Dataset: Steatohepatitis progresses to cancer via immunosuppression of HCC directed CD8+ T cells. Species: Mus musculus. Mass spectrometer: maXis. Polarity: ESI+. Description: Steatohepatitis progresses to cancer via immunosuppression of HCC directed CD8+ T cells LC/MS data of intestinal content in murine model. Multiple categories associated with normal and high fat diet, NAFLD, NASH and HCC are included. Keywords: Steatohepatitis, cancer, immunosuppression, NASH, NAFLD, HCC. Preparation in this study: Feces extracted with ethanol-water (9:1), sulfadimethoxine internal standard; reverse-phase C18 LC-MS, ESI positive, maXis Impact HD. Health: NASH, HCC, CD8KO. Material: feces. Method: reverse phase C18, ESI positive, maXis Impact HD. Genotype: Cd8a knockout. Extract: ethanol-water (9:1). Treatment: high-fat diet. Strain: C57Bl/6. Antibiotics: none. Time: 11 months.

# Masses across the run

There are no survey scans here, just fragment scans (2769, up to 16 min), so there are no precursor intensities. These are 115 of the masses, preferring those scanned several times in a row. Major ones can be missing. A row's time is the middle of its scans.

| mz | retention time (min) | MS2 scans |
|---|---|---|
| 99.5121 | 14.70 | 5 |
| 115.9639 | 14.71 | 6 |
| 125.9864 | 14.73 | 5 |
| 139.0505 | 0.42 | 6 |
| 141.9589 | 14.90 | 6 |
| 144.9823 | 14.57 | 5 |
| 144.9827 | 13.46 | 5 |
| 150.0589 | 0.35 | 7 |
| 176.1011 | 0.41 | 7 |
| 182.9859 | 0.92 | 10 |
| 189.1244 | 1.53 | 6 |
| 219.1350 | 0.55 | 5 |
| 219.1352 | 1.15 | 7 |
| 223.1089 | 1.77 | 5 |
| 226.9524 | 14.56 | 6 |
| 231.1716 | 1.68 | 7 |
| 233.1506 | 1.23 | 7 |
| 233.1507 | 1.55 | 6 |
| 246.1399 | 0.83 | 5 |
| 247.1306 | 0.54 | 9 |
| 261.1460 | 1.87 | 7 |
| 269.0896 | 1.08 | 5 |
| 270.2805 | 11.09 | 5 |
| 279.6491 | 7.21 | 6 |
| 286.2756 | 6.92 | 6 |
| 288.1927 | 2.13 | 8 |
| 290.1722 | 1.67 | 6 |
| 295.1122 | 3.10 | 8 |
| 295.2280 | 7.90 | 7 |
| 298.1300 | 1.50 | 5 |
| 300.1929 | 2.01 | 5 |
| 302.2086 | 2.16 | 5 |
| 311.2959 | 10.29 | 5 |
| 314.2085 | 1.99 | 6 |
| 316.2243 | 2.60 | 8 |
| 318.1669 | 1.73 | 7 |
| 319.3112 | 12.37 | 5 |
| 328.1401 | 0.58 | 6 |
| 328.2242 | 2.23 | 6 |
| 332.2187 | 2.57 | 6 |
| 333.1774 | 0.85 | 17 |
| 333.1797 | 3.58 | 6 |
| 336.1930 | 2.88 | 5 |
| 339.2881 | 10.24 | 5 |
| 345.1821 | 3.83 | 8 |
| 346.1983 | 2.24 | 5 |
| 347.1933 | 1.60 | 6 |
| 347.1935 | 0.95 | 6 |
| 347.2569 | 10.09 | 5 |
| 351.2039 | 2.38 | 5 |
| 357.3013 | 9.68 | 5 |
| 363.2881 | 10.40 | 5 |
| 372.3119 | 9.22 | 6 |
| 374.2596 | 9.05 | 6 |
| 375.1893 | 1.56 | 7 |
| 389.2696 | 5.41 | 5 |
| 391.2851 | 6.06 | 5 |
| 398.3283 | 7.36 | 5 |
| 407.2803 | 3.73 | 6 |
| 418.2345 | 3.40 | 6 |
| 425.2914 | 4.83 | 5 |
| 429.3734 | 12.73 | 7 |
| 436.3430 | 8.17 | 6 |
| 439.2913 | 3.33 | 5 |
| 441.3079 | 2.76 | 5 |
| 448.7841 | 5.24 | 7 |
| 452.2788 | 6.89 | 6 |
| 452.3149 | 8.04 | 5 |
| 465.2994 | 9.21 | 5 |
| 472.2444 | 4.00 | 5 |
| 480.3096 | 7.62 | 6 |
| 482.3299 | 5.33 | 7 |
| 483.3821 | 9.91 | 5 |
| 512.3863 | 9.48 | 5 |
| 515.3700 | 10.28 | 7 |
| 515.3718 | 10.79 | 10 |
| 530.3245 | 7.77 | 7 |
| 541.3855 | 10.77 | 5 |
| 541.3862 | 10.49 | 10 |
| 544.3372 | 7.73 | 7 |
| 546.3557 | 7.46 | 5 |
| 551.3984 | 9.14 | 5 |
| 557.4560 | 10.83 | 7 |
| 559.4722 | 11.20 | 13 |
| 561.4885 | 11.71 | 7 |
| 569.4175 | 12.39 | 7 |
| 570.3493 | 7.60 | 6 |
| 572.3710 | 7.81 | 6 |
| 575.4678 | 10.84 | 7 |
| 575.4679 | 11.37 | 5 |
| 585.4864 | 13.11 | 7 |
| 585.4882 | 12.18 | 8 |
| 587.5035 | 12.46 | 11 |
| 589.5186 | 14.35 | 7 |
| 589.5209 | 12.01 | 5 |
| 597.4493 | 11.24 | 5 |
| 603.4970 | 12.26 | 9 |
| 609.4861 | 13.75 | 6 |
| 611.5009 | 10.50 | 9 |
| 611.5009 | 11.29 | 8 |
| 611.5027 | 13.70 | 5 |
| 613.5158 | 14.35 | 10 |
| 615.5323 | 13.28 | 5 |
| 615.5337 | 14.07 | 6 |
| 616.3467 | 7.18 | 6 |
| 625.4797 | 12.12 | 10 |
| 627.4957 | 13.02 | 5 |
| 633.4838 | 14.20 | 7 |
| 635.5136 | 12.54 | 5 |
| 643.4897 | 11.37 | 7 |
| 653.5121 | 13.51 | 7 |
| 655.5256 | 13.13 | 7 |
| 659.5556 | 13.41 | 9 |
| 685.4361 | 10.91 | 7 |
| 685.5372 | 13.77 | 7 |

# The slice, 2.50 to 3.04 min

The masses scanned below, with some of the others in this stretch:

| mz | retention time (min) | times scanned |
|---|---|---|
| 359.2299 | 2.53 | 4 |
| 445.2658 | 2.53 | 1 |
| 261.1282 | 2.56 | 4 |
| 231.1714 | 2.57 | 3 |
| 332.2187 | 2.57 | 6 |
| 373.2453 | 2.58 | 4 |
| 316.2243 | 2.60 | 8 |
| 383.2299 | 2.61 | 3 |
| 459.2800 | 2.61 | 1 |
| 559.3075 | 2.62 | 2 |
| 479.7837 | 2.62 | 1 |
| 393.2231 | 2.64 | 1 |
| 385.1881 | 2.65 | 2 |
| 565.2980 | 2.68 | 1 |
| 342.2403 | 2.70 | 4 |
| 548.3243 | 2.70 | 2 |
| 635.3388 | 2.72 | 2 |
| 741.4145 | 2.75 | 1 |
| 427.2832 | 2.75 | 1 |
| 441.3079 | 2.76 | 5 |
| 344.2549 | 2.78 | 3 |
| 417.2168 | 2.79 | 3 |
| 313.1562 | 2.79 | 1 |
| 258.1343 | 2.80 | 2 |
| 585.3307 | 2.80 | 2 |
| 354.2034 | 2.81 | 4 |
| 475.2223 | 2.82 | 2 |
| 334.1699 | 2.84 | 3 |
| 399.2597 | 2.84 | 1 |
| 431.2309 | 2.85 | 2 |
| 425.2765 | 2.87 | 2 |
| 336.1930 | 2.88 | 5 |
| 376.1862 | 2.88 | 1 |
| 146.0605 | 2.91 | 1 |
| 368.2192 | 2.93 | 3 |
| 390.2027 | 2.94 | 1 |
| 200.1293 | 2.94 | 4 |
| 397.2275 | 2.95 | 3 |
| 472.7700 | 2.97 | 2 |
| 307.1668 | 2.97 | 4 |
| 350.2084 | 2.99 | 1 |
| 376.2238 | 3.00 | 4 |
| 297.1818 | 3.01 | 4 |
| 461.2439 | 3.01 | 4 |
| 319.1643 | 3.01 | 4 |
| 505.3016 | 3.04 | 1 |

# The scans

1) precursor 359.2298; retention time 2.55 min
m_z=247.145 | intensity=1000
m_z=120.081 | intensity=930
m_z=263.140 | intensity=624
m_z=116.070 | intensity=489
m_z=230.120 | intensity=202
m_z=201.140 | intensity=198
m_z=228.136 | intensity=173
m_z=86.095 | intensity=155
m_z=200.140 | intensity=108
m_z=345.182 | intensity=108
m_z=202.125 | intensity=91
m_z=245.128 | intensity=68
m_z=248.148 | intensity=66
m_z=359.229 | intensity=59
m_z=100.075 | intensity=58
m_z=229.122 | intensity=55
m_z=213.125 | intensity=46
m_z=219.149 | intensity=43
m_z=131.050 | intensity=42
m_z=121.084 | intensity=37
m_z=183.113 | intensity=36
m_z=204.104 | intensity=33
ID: Tentative composition C16H31N4O5+.
Peak formulas, by exact mass: 86.095 C5H12N+ | 100.075 C5H10NO+ | 116.070 C5H10NO2+ | 120.081 C8H10N+ | 131.050 C9H7O+ | 200.140 C9H18N3O2+ | 201.140 C13H17N2+ | 213.125 C10H17N2O3+ | 219.149 C13H19N2O+ | 228.136 C10H18N3O3+ | 230.120 C14H16NO2+ | 245.128 C14H17N2O2+ | 247.145 C14H19N2O2+ | 263.140 C14H19N2O3+ | 359.229 C16H31N4O5+ precursor

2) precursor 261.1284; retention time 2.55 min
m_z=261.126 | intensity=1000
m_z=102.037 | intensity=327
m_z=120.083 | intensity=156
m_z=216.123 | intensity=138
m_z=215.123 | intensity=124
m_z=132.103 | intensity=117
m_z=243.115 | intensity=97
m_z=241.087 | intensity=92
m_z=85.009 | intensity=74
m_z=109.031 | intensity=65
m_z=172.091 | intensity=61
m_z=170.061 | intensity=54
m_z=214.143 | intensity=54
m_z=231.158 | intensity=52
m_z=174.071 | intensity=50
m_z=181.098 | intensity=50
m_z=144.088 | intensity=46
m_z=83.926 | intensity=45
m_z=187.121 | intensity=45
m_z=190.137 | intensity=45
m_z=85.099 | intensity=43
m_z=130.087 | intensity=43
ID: Tentative composition C11H21N2O3S+. This scan alone may not settle the call.
Peak formulas, by exact mass: 102.037 C4H8NS+ | 109.031 C3H9O2S+ | 120.083 C5H14NS+ | 130.087 C6H12NO2+ | 132.103 C6H14NO2+ | 181.098 C9H13N2O2+ | 214.143 C11H20NO3+ loss of HNS | 215.123 C10H19N2OS+ loss of CH2O2 | 243.115 C11H19N2O2S+ loss of H2O | 261.126 C11H21N2O3S+ precursor

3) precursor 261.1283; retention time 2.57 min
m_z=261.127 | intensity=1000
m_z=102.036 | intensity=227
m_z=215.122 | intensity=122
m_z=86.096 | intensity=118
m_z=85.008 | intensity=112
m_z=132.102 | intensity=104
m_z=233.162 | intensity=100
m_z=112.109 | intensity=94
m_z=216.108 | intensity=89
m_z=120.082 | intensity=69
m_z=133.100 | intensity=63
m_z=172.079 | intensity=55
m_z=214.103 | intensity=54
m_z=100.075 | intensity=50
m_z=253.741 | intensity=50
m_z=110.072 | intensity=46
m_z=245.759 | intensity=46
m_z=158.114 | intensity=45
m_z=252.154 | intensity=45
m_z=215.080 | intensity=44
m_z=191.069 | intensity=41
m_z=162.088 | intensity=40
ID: Tentative composition C11H21N2O3S+. Class: Carboxylic acids and derivatives. This scan alone may not settle the call.
Peak formulas, by exact mass: 86.096 C5H12N+ | 100.075 C5H10NO+ | 102.036 C4H8NS+ | 120.082 C8H10N+ | 132.102 C6H14NO2+ | 133.100 C10H13+ | 172.079 C8H14NOS+ loss of C3H7NO2 | 215.122 C10H19N2OS+ loss of CH2O2 | 261.127 C11H21N2O3S+ precursor

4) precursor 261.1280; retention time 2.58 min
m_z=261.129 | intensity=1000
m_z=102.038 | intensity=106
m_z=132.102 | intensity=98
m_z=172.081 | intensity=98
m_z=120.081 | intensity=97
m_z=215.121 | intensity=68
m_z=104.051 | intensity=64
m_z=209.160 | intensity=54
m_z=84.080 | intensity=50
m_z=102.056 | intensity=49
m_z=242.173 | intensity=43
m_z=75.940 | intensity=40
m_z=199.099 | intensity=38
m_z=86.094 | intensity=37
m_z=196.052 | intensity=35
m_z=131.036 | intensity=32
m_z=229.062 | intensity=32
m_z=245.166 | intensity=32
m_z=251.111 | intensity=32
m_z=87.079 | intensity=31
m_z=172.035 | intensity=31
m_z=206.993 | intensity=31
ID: Tentative composition C11H21N2O3S+. This scan alone may not settle the call.
Peak formulas, by exact mass: 84.080 C5H10N+ | 87.079 C5H11O+ | 102.038 C4H8NS+ | 102.056 C4H8NO2+ | 104.051 C7H6N+ | 120.081 C8H10N+ | 132.102 C6H14NO2+ | 172.081 C8H14NOS+ loss of C3H7NO2 | 215.121 C10H19N2OS+ loss of CH2O2 | 261.129 C11H21N2O3S+ precursor

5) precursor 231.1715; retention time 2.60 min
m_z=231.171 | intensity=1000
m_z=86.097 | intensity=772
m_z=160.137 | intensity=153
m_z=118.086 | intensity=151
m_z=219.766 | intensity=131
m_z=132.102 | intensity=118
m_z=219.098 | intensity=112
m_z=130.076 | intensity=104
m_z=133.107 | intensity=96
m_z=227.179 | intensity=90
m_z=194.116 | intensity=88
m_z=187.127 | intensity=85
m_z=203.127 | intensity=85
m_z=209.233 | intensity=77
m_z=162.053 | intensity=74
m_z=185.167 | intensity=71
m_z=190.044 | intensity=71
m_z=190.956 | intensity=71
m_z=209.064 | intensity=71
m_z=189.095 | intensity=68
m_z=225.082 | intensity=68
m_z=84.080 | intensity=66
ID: C11H23N2O3+; most likely C11H22N2O3 as [M+H]+. No structure assigned.
Peak formulas, by exact mass: 84.080 C5H10N+ | 86.097 C5H12N+ | 118.086 C5H12NO2+ | 132.102 C6H14NO2+ loss of C5H9NO | 231.171 C11H23N2O3+ precursor

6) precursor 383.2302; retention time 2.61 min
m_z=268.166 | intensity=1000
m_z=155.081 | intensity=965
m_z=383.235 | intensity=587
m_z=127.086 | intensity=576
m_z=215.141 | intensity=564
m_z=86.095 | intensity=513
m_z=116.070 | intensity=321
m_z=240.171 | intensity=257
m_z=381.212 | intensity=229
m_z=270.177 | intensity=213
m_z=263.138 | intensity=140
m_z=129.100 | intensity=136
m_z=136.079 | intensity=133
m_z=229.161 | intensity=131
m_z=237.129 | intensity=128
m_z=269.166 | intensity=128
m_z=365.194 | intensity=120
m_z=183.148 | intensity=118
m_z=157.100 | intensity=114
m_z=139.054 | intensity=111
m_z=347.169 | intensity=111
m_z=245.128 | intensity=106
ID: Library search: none. Candidate ion formulas, none certain: C18H31N4O5+, score 0.27. Fragments with one fitting formula: 116.070 C5H10NO2+, 86.095 C5H12N+. Possible markers: 86.095 (leucine or isoleucine immonium).

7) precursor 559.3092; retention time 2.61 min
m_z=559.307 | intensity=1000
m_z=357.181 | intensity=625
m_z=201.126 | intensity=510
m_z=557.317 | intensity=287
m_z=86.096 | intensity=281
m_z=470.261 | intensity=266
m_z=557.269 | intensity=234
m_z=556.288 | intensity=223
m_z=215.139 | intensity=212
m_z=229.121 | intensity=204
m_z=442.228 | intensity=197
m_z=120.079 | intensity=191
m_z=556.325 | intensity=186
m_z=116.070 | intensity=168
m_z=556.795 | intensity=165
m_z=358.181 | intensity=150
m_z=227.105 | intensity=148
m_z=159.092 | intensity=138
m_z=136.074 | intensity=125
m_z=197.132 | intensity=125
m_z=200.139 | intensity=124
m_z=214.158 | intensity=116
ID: C24H43N6O9+; most likely C24H42N6O9 as [M+H]+. No structure assigned. This scan alone may not settle the call.
Peak formulas, by exact mass: 86.096 C5H12N+ | 116.070 C5H10NO2+ | 120.079 C8H10N+ | 159.092 C10H11N2+ | 197.132 C15H17+ | 200.139 C9H18N3O2+ | 201.126 C14H17O+ | 214.158 C15H20N+ | 215.139 C10H19N2O3+ | 357.181 C15H25N4O6+ | 358.181 C12H28N3O9+ | 442.228 C19H32N5O7+ | 470.261 C21H36N5O7+ loss of C3H7NO2 | 559.307 C24H43N6O9+ precursor

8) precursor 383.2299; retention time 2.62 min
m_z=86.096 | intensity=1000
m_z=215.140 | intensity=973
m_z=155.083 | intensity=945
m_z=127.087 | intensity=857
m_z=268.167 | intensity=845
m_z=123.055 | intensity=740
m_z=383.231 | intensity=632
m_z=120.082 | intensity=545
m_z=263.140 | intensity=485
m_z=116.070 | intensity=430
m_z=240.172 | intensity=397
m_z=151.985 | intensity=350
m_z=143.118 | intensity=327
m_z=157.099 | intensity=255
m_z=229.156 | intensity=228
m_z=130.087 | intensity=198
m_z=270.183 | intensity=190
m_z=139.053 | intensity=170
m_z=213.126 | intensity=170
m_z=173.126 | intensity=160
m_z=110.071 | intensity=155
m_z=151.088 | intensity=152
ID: C18H31N4O5+; most likely C18H30N4O5 as [M+H]+. No structure assigned.
Peak formulas, by exact mass: 86.096 C5H12N+ | 110.071 C5H8N3+ | 116.070 C5H10NO2+ | 120.082 C8H10N+ | 123.055 C6H7N2O+ | 127.087 C6H11N2O+ | 130.087 C6H12NO2+ | 139.053 C11H7+ | 143.118 C7H15N2O+ | 151.088 C8H11N2O+ | 155.083 C7H11N2O2+ | 157.099 C7H13N2O2+ | 215.140 C10H19N2O3+ | 229.156 C11H21N2O3+ | 263.140 C14H19N2O3+ | 268.167 C13H22N3O3+ | 270.183 C13H24N3O3+ | 383.231 C18H31N4O5+ precursor

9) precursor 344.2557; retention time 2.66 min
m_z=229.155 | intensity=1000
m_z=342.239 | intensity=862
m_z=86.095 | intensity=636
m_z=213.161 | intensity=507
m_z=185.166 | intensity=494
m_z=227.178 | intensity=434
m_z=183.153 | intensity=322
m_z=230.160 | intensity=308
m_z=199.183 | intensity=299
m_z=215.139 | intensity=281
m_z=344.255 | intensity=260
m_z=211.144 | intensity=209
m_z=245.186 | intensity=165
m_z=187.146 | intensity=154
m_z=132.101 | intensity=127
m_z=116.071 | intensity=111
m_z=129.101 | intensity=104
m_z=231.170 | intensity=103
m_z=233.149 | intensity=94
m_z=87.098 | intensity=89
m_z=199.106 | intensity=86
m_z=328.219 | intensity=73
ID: C17H34N3O4+; most likely C17H33N3O4 as [M+H]+. No structure assigned.
Peak formulas, by exact mass: 86.095 C5H12N+ | 116.071 C5H10NO2+ | 129.101 C6H13N2O+ | 132.101 C6H14NO2+ | 185.166 C10H21N2O+ | 187.146 C9H19N2O2+ | 199.106 C9H15N2O3+ | 211.144 C11H19N2O2+ | 213.161 C11H21N2O2+ | 215.139 C10H19N2O3+ | 227.178 C12H23N2O2+ | 229.155 C11H21N2O3+ | 231.170 C11H23N2O3+ | 233.149 C10H21N2O4+ | 245.186 C12H25N2O3+ loss of C5H9NO | 344.255 C17H34N3O4+ precursor

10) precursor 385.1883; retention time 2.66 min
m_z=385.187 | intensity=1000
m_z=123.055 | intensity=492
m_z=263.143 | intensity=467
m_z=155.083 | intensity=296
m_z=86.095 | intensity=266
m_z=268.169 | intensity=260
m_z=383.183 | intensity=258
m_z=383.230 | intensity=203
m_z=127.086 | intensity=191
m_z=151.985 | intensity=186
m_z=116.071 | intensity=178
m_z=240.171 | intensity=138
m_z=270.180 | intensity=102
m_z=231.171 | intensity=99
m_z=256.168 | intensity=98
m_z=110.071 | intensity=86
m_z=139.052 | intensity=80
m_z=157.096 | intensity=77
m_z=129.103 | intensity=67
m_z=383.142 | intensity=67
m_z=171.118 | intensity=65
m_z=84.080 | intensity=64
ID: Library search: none. Formula: undetermined. Fragments with one fitting formula: 116.071 C5H10NO2+, 86.095 C5H12N+, 84.080 C5H10N+. Possible markers: 86.095 (leucine or isoleucine immonium).

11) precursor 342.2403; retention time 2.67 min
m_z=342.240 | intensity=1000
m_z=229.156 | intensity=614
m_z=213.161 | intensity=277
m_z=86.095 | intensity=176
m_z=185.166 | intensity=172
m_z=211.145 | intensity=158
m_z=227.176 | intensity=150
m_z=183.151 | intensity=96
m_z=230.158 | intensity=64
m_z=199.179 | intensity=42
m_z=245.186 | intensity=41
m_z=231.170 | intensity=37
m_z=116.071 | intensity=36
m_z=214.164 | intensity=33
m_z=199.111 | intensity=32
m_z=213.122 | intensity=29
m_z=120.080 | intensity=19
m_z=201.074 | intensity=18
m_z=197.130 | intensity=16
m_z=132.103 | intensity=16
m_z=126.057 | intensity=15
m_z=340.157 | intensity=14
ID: Tentatively diprotin A, CCC(C)C(N)C(=O)N1CCCC1C(=O)NC(C(=O)O)C(C)CC or a related isomer (C17H31N3O4, [M+H]+).
Chance of each structure for C17H31N3O4 [M+H]+: diprotin A, CCC(C)C(N)C(=O)N1CCCC1C(=O)NC(C(=O)O)C(C)CC (16%) | none of these (84%)
Peak formulas, by exact mass: 86.095 C5H12N+ | 116.071 C5H10NO2+ | 183.151 C10H19N2O+ | 185.166 C10H21N2O+ | 199.111 C14H15O+ | 199.179 C11H23N2O+ | 211.145 C11H19N2O2+ | 213.122 C10H17N2O3+ | 213.161 C11H21N2O2+ | 227.176 C12H23N2O2+ | 229.156 C11H21N2O3+ | 231.170 C11H23N2O3+ | 245.186 C12H25N2O3+ loss of C5H7NO | 342.240 C17H32N3O4+ precursor

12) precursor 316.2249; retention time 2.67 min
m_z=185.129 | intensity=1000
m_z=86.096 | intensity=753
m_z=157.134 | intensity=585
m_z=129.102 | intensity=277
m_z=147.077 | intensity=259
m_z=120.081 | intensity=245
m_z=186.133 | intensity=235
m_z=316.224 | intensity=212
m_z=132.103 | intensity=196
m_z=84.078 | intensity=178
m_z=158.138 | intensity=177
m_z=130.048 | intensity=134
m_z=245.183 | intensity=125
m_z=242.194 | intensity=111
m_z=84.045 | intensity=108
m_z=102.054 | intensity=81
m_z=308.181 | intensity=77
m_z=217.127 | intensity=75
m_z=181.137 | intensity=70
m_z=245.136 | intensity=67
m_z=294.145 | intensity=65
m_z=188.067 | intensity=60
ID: C15H30N3O4+; most likely C15H29N3O4 as [M+H]+. No structure assigned.
Peak formulas, by exact mass: 84.045 C4H6NO+ | 86.096 C5H12N+ | 102.054 C4H8NO2+ | 120.081 C8H10N+ | 129.102 C6H13N2O+ | 132.103 C6H14NO2+ | 147.077 C5H11N2O3+ | 157.134 C8H17N2O+ | 185.129 C9H17N2O2+ | 188.067 C6H10N3O4+ | 316.224 C15H30N3O4+ precursor

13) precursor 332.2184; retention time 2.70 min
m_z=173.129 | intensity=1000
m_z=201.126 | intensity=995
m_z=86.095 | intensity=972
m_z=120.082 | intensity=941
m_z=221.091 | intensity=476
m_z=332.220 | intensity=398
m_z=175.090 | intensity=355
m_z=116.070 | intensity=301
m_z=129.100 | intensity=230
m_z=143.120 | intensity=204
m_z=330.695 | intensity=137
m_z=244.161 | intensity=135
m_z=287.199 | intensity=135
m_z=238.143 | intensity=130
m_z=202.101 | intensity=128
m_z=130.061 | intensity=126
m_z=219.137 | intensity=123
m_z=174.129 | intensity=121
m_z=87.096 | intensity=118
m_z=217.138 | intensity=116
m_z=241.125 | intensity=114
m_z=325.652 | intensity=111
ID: C15H30N3O5+; most likely C15H29N3O5 as [M+H]+. No structure assigned. This scan alone may not settle the call.
Peak formulas, by exact mass: 86.095 C5H12N+ | 116.070 C5H10NO2+ | 120.082 C8H10N+ | 130.061 C4H8N3O2+ | 143.120 C7H15N2O+ | 173.129 C8H17N2O2+ | 174.129 C12H16N+ | 238.143 C13H20NO3+ | 287.199 C14H27N2O4+ loss of CH3NO | 332.220 C15H30N3O5+ precursor

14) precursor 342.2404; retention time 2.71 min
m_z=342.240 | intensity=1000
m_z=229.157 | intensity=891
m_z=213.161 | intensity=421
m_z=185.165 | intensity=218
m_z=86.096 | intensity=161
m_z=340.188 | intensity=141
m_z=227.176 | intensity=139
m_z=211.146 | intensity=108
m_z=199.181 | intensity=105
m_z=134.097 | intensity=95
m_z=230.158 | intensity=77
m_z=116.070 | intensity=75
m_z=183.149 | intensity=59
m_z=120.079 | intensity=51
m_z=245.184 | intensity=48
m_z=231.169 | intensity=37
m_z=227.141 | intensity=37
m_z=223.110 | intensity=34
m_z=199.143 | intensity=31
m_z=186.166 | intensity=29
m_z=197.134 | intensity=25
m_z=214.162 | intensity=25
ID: Tentatively diprotin A, CCC(C)C(N)C(=O)N1CCCC1C(=O)NC(C(=O)O)C(C)CC or a related isomer (C17H31N3O4, [M+H]+). Class: Carboxylic acids and derivatives.
Chance of each structure for C17H31N3O4 [M+H]+: diprotin A, CCC(C)C(N)C(=O)N1CCCC1C(=O)NC(C(=O)O)C(C)CC (15%) | none of these (85%)
Peak formulas, by exact mass: 86.096 C5H12N+ | 116.070 C5H10NO2+ | 120.079 C8H10N+ | 134.097 C9H12N+ | 183.149 C10H19N2O+ | 185.165 C10H21N2O+ | 199.181 C11H23N2O+ | 211.146 C11H19N2O2+ | 213.161 C11H21N2O2+ | 227.141 C11H19N2O3+ | 227.176 C12H23N2O2+ | 231.169 C11H23N2O3+ | 245.184 C12H25N2O3+ loss of C5H7NO | 342.240 C17H32N3O4+ precursor

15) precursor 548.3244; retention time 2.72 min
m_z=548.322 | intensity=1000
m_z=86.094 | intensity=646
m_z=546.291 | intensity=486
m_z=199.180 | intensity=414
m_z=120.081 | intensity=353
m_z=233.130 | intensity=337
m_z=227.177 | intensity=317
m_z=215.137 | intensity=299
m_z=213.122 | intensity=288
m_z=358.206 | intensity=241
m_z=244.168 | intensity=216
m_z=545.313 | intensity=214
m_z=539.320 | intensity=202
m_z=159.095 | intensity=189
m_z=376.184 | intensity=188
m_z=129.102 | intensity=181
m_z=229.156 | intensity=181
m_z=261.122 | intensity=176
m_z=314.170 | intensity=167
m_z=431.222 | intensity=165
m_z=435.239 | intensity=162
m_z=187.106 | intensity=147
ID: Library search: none. Formula: undetermined. Fragments with one fitting formula: 120.081 C8H10N+. Possible markers: 120.081 (phenylalanine immonium).

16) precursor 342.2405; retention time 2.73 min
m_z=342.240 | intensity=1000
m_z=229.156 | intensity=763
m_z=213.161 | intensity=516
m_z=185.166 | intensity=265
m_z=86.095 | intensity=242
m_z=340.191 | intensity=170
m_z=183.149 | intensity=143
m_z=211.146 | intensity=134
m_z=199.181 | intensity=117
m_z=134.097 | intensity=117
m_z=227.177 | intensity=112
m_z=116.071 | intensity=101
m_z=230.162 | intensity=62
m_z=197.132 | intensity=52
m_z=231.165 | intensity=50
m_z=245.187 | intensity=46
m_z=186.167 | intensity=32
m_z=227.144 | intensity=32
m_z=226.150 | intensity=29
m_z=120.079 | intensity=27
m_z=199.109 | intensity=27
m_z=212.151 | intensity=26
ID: Tentatively diprotin A, CCC(C)C(N)C(=O)N1CCCC1C(=O)NC(C(=O)O)C(C)CC or a related isomer (C17H31N3O4, [M+H]+).
Chance of each structure for C17H31N3O4 [M+H]+: diprotin A, CCC(C)C(N)C(=O)N1CCCC1C(=O)NC(C(=O)O)C(C)CC (15%) | none of these (85%)
Peak formulas, by exact mass: 86.095 C5H12N+ | 116.071 C5H10NO2+ | 134.097 C9H12N+ | 183.149 C10H19N2O+ | 185.166 C10H21N2O+ | 197.132 C15H17+ | 199.181 C11H23N2O+ | 211.146 C11H19N2O2+ | 213.161 C11H21N2O2+ | 227.144 C16H19O+ | 227.177 C12H23N2O2+ | 229.156 C11H21N2O3+ | 245.187 C12H25N2O3+ loss of C5H7NO | 342.240 C17H32N3O4+ precursor

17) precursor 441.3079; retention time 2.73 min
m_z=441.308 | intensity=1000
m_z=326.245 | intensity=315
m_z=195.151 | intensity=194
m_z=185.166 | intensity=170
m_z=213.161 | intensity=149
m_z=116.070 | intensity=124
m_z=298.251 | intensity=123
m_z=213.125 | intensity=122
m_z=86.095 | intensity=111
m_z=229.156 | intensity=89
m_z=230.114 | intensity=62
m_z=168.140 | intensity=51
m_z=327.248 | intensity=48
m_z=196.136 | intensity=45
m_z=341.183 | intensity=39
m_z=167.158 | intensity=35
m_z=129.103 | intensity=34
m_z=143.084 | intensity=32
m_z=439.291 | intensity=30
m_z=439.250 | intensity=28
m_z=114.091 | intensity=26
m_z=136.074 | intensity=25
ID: C22H41N4O5+; most likely C22H40N4O5 as [M+H]+. No structure assigned. This scan alone may not settle the call.
Peak formulas, by exact mass: 114.091 C6H12NO+ | 116.070 C5H10NO2+ | 129.103 C6H13N2O+ | 168.140 C10H18NO+ | 185.166 C10H21N2O+ | 195.151 C11H19N2O+ | 213.125 C10H17N2O3+ | 213.161 C11H21N2O2+ | 229.156 C11H21N2O3+ | 230.114 C9H16N3O4+ | 326.245 C17H32N3O3+ | 341.183 C15H25N4O5+ | 441.308 C22H41N4O5+ precursor

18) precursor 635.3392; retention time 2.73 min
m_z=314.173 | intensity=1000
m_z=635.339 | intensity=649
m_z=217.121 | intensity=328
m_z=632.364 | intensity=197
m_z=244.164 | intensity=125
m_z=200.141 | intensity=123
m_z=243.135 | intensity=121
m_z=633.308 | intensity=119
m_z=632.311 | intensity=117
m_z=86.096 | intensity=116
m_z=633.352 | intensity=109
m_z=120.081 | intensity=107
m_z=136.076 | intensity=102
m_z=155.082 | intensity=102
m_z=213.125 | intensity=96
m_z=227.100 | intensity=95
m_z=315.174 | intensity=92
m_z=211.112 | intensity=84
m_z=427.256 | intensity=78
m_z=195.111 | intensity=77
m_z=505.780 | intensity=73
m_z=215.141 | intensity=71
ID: Tentative composition C30H47N6O9+. This scan alone may not settle the call.
Peak formulas, by exact mass: 86.096 C5H12N+ | 120.081 C8H10N+ | 136.076 C8H10NO+ | 155.082 C7H11N2O2+ | 211.112 C15H15O+ | 227.100 C5H15N4O6+ | 635.339 C30H47N6O9+ precursor

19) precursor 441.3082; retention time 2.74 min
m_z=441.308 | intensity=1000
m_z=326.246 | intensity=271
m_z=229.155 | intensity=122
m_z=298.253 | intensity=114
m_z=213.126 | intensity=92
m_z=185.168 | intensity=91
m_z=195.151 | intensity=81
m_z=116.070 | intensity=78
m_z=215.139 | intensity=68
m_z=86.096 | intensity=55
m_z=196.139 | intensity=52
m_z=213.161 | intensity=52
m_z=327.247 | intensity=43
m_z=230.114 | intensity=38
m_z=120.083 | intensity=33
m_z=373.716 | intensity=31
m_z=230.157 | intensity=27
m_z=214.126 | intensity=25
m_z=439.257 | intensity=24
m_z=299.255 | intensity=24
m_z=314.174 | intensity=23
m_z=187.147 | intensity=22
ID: Tentative composition C22H41N4O5+.
Peak formulas, by exact mass: 86.096 C5H12N+ | 116.070 C5H10NO2+ | 187.147 C14H19+ | 195.151 C11H19N2O+ | 213.161 C11H21N2O2+ | 215.139 C10H19N2O3+ | 229.155 C11H21N2O3+ | 230.114 C9H16N3O4+ | 298.253 C21H32N+ | 314.174 C14H24N3O5+ | 326.246 C17H32N3O3+ | 441.308 C22H41N4O5+ precursor

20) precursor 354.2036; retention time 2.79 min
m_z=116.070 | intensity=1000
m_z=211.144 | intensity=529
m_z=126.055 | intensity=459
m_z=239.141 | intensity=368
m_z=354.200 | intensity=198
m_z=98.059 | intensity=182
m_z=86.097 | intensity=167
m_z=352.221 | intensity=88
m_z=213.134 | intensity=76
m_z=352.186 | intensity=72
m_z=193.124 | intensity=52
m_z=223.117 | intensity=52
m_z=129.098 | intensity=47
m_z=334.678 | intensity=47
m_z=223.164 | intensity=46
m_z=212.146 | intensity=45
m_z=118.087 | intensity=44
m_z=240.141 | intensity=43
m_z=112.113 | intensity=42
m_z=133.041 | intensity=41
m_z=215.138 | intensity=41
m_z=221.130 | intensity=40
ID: C17H28N3O5+; most likely C17H27N3O5 as [M+H]+. No structure assigned.
Chance of each structure for C17H27N3O5 [M+H]+: CCC(C)C(NC(=O)C1CCCN1C=O)C(=O)N1CCCC1C(=O)O (in silico) (12%) | CC(C)CC(NC(=O)C1CCCN1C=O)C(=O)N1CCCC1C(=O)O (in silico) (6%) | none of these (82%)
Peak formulas, by exact mass: 86.097 C5H12N+ | 98.059 C5H8NO+ | 112.113 C7H14N+ | 116.070 C5H10NO2+ | 118.087 C5H12NO2+ | 126.055 C6H8NO2+ | 133.041 C7H5N2O+ | 193.124 C12H17O2+ | 211.144 C11H19N2O2+ | 215.138 C10H19N2O3+ | 221.130 C12H17N2O2+ | 223.164 C9H23N2O4+ | 239.141 C12H19N2O3+ | 354.200 C17H28N3O5+ precursor

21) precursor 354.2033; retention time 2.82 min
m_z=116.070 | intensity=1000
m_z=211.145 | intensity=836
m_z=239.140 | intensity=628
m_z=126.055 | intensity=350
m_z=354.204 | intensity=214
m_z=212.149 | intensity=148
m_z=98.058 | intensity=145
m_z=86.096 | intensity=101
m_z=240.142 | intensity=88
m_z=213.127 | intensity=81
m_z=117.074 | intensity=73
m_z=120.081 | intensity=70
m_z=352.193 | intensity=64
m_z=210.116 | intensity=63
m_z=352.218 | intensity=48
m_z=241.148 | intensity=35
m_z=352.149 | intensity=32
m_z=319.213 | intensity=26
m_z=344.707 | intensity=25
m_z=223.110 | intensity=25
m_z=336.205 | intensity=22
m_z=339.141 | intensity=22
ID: C17H28N3O5+; most likely C17H27N3O5 as [M+H]+. No structure assigned.
Chance of each structure for C17H27N3O5 [M+H]+: CCC(C)C(NC(=O)C1CCCN1C=O)C(=O)N1CCCC1C(=O)O (in silico) (12%) | CC(C)CC(NC(=O)C1CCCN1C=O)C(=O)N1CCCC1C(=O)O (in silico) (6%) | none of these (82%)
Peak formulas, by exact mass: 86.096 C5H12N+ | 98.058 C5H8NO+ | 116.070 C5H10NO2+ | 120.081 C8H10N+ | 126.055 C6H8NO2+ | 211.145 C11H19N2O2+ | 213.127 C15H17O+ | 239.140 C12H19N2O3+ | 354.204 C17H28N3O5+ precursor

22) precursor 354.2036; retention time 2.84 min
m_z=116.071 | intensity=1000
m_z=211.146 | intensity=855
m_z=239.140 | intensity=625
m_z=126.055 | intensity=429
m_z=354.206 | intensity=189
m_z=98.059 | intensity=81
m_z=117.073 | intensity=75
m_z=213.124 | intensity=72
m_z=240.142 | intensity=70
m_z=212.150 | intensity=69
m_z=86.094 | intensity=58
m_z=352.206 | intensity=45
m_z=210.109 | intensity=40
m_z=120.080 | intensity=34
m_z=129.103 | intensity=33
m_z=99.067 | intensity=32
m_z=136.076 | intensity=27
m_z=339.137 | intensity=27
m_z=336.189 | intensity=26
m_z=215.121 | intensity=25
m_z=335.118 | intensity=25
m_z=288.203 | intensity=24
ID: C17H28N3O5+; most likely C17H27N3O5 as [M+H]+. No structure assigned.
Chance of each structure for C17H27N3O5 [M+H]+: CCC(C)C(NC(=O)C1CCCN1C=O)C(=O)N1CCCC1C(=O)O (in silico) (12%) | CC(C)CC(NC(=O)C1CCCN1C=O)C(=O)N1CCCC1C(=O)O (in silico) (6%) | none of these (82%)
Peak formulas, by exact mass: 98.059 C5H8NO+ | 116.071 C5H10NO2+ | 126.055 C6H8NO2+ | 210.109 C6H16N3O5+ | 211.146 C11H19N2O2+ | 213.124 C10H17N2O3+ | 239.140 C12H19N2O3+ | 354.206 C17H28N3O5+ precursor

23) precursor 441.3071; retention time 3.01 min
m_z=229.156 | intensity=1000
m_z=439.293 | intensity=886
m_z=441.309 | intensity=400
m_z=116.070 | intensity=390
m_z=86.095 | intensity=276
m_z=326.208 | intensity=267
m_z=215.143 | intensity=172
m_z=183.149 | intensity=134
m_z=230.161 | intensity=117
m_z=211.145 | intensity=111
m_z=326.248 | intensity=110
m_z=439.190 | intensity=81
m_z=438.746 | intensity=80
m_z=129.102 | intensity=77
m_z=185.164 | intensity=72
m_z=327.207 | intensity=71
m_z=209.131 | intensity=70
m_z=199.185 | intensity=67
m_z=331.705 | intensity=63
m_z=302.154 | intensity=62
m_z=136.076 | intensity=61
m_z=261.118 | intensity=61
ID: C22H41N4O5+; most likely C22H40N4O5 as [M+H]+. No structure assigned.
Peak formulas, by exact mass: 86.095 C5H12N+ | 116.070 C5H10NO2+ | 129.102 C6H13N2O+ | 136.076 C8H10NO+ | 183.149 C10H19N2O+ | 185.164 C10H21N2O+ | 211.145 C11H19N2O2+ | 215.143 C15H19O+ | 229.156 C11H21N2O3+ | 261.118 C9H17N4O5+ | 327.207 C20H27N2O2+ | 441.309 C22H41N4O5+ precursor

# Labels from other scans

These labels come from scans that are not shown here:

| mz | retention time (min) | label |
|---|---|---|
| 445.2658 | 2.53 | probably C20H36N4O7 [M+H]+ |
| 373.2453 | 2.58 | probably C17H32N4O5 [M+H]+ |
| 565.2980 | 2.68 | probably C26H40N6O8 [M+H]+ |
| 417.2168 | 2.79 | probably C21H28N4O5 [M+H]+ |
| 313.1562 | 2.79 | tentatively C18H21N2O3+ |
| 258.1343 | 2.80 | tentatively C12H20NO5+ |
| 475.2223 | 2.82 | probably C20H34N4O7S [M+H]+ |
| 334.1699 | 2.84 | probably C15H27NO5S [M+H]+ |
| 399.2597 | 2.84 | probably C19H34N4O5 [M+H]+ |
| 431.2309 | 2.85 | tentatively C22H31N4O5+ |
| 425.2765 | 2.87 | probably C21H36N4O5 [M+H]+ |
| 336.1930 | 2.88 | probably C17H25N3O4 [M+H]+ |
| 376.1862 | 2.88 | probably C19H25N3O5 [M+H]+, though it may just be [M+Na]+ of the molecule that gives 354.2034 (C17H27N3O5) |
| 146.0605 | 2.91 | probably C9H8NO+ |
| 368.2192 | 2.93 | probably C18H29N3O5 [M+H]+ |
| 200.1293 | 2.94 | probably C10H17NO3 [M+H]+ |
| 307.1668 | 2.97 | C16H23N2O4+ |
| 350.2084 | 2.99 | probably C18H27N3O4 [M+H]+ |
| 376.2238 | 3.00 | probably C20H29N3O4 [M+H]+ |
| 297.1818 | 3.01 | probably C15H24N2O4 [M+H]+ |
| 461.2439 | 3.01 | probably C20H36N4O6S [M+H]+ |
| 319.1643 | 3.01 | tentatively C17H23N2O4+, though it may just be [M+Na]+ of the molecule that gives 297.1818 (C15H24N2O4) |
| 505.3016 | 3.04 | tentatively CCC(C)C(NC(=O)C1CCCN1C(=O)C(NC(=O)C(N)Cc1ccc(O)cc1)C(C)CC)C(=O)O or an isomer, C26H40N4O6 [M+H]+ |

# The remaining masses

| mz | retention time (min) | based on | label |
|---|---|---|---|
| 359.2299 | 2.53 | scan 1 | tentatively C16H31N4O5+ |
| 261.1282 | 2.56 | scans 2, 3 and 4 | tentatively C11H21N2O3S+ |
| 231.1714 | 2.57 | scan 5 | probably C11H22N2O3 [M+H]+ |
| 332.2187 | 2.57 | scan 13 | probably C15H29N3O5 [M+H]+ |
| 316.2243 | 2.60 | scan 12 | probably C15H29N3O4 [M+H]+ |
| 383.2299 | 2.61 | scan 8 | probably C18H30N4O5 [M+H]+ |
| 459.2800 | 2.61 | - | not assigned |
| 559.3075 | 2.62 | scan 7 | probably C24H42N6O9 [M+H]+ |
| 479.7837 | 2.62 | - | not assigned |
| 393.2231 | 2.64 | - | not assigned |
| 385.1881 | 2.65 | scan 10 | not assigned |
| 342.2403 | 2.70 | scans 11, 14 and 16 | tentatively diprotin A or an isomer, C17H31N3O4 [M+H]+ |
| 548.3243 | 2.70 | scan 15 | not assigned |
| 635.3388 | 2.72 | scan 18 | tentatively C30H47N6O9+ |
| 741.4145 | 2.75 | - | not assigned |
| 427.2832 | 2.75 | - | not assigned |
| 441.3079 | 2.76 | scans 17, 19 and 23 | probably C22H40N4O5 [M+H]+ |
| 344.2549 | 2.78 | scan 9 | probably C17H33N3O4 [M+H]+ |
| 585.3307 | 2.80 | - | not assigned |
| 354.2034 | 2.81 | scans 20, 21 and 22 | probably C17H27N3O5 [M+H]+ |
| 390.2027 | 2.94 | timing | probably [M+Na]+ of the molecule that gives 368.2192 (C18H29N3O5) |
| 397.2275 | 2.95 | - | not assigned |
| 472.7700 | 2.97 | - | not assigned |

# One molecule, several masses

- At 2.93 min, 2 masses probably come from one molecule, C18H29N3O5: 368.2192 [M+H]+ and 390.2027 [M+Na]+.